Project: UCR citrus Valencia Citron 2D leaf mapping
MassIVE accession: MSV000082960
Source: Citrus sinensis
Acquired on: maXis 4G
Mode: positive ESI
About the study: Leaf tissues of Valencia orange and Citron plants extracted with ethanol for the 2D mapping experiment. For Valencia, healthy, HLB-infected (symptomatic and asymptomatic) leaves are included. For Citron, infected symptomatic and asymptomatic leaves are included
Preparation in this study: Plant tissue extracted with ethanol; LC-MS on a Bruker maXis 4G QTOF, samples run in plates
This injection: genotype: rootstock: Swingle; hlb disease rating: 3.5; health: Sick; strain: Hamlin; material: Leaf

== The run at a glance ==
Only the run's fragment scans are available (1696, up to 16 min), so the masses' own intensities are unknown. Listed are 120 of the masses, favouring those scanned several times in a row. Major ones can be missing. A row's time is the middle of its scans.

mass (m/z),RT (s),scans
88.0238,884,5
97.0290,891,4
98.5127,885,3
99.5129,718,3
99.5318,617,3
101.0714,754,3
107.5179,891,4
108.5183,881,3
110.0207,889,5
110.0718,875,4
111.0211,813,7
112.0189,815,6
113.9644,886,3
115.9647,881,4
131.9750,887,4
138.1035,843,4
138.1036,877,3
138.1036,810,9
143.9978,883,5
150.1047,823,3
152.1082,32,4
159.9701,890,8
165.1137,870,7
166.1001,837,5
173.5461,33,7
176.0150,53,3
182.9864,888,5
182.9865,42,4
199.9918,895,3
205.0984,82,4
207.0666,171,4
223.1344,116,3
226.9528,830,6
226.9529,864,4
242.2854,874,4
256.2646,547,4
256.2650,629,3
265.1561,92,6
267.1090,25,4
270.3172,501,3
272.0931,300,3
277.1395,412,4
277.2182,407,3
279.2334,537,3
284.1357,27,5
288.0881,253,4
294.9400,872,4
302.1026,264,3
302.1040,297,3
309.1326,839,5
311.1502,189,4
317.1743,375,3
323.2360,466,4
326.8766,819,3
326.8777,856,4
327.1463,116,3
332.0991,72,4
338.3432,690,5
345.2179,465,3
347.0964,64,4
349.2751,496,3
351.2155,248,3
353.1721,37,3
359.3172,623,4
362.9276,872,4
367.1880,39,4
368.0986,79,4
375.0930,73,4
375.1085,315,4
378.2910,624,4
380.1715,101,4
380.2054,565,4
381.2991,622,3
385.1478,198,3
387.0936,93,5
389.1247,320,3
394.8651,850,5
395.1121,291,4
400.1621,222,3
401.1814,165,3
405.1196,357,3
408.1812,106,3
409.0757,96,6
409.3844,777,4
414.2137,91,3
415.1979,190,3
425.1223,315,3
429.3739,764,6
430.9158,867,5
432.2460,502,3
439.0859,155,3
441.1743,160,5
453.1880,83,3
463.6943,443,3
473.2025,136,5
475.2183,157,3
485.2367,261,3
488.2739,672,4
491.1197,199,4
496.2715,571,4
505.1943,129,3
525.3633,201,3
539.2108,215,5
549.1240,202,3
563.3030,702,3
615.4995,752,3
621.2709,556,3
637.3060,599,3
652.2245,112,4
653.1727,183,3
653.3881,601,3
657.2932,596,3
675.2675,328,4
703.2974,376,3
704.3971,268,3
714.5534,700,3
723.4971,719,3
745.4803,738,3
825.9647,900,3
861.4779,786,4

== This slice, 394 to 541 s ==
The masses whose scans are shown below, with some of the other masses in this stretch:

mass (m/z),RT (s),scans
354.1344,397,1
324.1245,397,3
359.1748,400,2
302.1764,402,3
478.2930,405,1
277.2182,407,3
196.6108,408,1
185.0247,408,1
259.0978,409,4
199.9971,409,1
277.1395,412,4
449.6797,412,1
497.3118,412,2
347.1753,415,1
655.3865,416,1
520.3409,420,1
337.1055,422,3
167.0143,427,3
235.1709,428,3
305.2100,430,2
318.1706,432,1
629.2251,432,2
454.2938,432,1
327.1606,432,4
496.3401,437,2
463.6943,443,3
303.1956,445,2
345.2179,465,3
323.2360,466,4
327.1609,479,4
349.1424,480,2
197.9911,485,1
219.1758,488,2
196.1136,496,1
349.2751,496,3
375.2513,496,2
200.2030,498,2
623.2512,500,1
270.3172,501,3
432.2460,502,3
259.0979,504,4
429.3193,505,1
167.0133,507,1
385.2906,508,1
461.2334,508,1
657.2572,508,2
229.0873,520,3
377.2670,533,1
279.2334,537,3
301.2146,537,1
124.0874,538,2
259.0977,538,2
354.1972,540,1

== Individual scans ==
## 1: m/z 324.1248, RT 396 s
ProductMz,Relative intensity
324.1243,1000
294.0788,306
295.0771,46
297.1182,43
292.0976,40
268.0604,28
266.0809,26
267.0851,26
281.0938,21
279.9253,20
Composition C19H18NO4+; not identified further. A better scan would help confirm this.

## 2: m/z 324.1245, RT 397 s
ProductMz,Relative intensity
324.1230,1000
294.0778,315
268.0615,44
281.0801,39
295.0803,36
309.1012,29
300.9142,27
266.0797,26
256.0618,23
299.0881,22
Ion formula probably C19H18NO4+.
Fragment ions:
  256.0618: C14H10NO4+
  266.0797: C16H12NO3+
  268.0615: C15H10NO4+
  281.0801: C17H13O4+
  294.0778: C17H12NO4+
  324.1230: C19H18NO4+ (precursor)

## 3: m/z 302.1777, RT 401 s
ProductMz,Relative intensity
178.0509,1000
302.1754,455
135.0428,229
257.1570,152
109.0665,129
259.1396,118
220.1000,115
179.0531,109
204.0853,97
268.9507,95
Ion formula probably C18H24NO3+. A better scan would help confirm this.
Fragment ions:
  135.0428: C8H7O2+
  178.0509: C9H8NO3+
  302.1754: C18H24NO3+ (precursor)

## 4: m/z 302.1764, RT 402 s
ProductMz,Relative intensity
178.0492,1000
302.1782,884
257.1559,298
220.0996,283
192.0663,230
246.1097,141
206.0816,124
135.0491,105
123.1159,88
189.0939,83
Precursor loses CH3NO to 257.1559. Tentative formulas, best first: C18H24NO3+, score 0.30. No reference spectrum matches.

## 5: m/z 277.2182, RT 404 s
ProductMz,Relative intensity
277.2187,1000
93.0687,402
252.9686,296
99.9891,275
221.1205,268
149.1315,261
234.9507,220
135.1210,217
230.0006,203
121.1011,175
Ion formula probably C18H29O2+. A better scan would help confirm this. Much of the strong signal is not assigned to this ion.

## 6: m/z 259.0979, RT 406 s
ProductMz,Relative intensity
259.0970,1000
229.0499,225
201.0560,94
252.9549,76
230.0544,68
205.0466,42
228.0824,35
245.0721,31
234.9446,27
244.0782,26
C15H15O4+; most likely C15H14O4 as [M+H]+. No structure assigned.

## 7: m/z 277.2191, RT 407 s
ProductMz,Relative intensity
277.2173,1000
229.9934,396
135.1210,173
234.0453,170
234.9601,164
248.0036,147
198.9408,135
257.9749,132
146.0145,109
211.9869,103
Formula: undetermined. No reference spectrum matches.

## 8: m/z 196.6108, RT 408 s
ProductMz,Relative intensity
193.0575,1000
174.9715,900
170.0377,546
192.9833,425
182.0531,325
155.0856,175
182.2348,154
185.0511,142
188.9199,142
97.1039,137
Formula: undetermined. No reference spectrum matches.

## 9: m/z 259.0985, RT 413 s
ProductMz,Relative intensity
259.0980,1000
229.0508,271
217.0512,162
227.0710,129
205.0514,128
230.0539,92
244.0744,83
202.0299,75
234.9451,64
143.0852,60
Ion formula probably C15H15O4+.

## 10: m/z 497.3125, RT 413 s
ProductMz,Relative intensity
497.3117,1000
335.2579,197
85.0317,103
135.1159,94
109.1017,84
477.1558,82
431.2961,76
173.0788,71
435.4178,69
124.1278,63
Composition C27H45O8+; not identified further. A better scan would help confirm this.

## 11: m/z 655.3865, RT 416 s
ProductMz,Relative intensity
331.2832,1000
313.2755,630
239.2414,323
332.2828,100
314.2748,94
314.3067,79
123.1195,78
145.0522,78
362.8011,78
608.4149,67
Ion formula probably C31H59O14+.
Fragment ions:
  313.2755: C19H37O3+
  331.2832: C19H39O4+

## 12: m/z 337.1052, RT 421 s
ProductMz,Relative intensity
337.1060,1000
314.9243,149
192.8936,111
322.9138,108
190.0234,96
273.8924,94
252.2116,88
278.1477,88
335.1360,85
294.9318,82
Ion formula probably C20H17O5+. A better scan would help confirm this.

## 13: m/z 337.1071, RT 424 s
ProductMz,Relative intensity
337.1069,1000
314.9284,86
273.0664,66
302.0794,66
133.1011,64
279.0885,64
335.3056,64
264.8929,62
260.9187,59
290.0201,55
Ion formula probably C18H18NaO5+. Another ion of the same compound would help confirm this.

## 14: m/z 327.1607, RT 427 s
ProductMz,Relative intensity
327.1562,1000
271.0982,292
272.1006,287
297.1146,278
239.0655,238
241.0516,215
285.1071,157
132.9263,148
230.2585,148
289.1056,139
Composition C20H23O4+; not identified further. A better scan would help confirm this. Much of the strong signal is not assigned to this ion.

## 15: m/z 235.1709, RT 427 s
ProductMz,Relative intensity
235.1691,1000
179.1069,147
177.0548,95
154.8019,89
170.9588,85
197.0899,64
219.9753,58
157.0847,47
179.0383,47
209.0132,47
Ion formula probably C15H23O2+. A better scan would help confirm this.

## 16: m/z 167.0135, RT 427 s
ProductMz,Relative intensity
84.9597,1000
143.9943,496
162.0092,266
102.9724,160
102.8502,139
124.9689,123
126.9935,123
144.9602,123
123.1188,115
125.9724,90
Probably not a sample metabolite as such: manganese adduct ion, MnC6H10NO+.

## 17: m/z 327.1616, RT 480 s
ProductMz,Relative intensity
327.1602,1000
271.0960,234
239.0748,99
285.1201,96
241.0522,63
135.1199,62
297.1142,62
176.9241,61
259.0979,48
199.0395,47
Composition C20H23O4+; not identified further. A better scan would help confirm this.

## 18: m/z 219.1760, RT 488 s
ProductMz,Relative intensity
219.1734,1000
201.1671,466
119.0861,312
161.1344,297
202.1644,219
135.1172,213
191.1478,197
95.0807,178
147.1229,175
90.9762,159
Ion formula probably C15H23O+.

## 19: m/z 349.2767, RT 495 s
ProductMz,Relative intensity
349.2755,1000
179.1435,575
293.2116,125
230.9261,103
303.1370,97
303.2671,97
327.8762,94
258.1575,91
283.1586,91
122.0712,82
Ion formula probably C22H37O3+. A better scan would help confirm this.

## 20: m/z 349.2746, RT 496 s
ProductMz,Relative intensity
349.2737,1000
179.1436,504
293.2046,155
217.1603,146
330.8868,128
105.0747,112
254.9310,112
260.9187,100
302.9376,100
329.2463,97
Ion formula probably C22H37O3+.

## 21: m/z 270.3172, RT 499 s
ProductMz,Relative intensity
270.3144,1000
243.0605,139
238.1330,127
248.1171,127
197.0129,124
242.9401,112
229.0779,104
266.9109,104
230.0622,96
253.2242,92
Ion formula probably C18H40N+. A better scan would help confirm this.

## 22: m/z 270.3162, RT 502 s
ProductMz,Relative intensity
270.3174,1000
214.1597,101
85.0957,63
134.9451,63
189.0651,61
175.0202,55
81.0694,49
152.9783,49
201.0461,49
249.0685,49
Composition C18H40N+; not identified further. A better scan would help confirm this.

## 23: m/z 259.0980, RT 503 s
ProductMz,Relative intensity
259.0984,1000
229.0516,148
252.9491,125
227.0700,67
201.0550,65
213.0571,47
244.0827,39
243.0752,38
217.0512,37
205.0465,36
Ion formula probably C15H15O4+.

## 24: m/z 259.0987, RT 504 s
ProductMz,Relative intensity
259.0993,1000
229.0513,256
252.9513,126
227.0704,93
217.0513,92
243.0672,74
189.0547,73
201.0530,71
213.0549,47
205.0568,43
Precursor loses C3H6 to 217.0513. Formula: undetermined. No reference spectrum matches.

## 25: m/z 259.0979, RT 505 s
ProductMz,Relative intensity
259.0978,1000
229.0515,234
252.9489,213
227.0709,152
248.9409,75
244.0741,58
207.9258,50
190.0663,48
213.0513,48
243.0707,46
Ion formula probably C15H15O4+.

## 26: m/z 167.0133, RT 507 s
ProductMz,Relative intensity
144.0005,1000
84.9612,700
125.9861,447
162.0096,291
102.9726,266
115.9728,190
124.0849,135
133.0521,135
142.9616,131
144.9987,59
Likely inorganic or metal-containing ion.

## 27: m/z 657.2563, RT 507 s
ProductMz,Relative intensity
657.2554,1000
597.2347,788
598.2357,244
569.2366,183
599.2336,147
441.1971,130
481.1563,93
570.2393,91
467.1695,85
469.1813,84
Ion formula probably C35H37N4O9+. Another ion of the same compound would help confirm this.
Fragment ions:
  569.2366: C32H33N4O6+
  597.2347: C33H33N4O7+
  599.2336: C34H35N2O8+
  657.2554: C35H37N4O9+ (precursor)

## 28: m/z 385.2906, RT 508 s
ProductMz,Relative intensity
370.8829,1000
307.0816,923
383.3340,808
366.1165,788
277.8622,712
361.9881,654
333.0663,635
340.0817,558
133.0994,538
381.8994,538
Formula: undetermined. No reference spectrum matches.

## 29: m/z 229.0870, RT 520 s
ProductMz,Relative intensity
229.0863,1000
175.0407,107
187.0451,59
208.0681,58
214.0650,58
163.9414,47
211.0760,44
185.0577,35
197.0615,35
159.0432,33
Ion formula probably C14H13O3+.

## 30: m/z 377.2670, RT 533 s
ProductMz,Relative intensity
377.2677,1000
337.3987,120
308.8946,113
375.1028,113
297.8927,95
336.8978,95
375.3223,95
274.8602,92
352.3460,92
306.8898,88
Composition C21H38NaO4+; not identified further. Another ion of the same compound would help confirm this.

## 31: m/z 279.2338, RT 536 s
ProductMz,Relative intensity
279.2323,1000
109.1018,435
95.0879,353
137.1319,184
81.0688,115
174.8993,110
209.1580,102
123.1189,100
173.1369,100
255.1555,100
Ion formula probably C18H31O2+.

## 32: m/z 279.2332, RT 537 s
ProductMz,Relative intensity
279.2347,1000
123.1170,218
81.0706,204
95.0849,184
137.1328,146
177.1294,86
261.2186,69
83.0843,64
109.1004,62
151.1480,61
Tentative formulas, best first: C18H31O2+, score 0.53. Under C18H31O2+: fragment formulas: 261.2186 C18H29O+, 151.1480 C11H19+, 137.1328 C10H17+, 123.1170 C9H15+, 109.1004 C8H13+, 95.0849 C7H11+, 83.0843 C6H11+, 81.0706 C6H9+. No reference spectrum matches.

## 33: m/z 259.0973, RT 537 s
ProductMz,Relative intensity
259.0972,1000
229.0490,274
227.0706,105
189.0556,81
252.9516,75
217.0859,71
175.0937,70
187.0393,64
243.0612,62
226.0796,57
Ion formula probably C15H15O4+.

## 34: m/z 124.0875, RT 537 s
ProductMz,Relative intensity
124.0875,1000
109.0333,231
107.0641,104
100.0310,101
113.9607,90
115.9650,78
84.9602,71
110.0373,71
C6H10N3+; most likely C6H9N3 as [M+H]+. No structure assigned.

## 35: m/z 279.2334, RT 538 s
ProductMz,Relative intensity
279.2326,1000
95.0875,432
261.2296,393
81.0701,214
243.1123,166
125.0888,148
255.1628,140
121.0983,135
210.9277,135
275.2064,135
Composition C18H31O2+; not identified further. A better scan would help confirm this. Much of the strong signal is not assigned to this ion.

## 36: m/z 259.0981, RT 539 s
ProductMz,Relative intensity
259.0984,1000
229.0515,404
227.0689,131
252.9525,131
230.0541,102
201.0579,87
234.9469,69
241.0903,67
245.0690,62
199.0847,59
Ion formula probably C15H15O4+.

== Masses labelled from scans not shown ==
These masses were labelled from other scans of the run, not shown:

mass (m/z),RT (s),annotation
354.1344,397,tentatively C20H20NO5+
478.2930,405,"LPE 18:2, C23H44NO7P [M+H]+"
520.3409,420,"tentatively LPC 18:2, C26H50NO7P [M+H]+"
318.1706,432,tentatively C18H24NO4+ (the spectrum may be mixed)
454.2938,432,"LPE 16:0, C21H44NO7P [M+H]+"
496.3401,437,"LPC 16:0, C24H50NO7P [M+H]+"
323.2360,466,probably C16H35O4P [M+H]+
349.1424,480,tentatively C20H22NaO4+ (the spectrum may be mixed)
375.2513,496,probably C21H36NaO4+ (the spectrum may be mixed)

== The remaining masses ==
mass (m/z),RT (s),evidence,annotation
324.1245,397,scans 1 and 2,probably C19H18NO4+
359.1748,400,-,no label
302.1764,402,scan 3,tentatively C18H24NO3+
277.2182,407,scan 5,tentatively C18H29O2+ (the spectrum may be mixed)
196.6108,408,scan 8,no label
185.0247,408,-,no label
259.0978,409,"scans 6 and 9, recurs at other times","probably C15H14O4 [M+H]+ (perhaps background, or a peak's tail)"
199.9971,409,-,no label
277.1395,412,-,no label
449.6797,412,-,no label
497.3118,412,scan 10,probably C27H45O8+
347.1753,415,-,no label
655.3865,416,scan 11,tentatively C31H59O14+
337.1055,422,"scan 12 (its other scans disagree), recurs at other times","tentatively C20H17O5+ (perhaps background, or a peak's tail)"
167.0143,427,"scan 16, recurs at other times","probably a manganese adduct ion (perhaps background, or a peak's tail)"
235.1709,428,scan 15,tentatively C15H23O2+
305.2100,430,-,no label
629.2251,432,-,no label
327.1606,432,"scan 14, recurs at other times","probably C20H23O4+ (the spectrum may be mixed) (perhaps background, or a peak's tail)"
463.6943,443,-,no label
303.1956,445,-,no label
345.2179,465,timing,probably [M+Na]+ of the molecule that gives 323.2360 (C16H35O4P)
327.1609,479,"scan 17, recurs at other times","probably C20H23O4+ (perhaps background, or a peak's tail)"
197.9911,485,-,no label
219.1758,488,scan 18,tentatively C15H23O+
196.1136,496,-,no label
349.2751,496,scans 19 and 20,tentatively C22H37O3+
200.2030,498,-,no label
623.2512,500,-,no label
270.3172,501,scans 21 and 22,tentatively C18H40N+
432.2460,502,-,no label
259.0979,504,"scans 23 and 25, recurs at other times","tentatively C15H15O4+ (perhaps background, or a peak's tail)"
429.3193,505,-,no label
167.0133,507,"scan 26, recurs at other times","probably an inorganic or metal-containing ion (perhaps background, or a peak's tail)"
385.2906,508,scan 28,no label
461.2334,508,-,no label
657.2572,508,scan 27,tentatively C35H37N4O9+
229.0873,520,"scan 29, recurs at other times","tentatively C14H13O3+ (perhaps background, or a peak's tail)"
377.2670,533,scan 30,probably C21H38NaO4+
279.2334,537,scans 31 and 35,tentatively C18H31O2+
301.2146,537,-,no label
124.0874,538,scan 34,probably C6H9N3 [M+H]+
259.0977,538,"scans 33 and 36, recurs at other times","tentatively C15H15O4+ (perhaps background, or a peak's tail)"
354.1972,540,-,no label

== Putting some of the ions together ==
- At 466 s, 2 masses probably come from one molecule, C16H35O4P: 323.2360 [M+H]+ and 345.2179 [M+Na]+.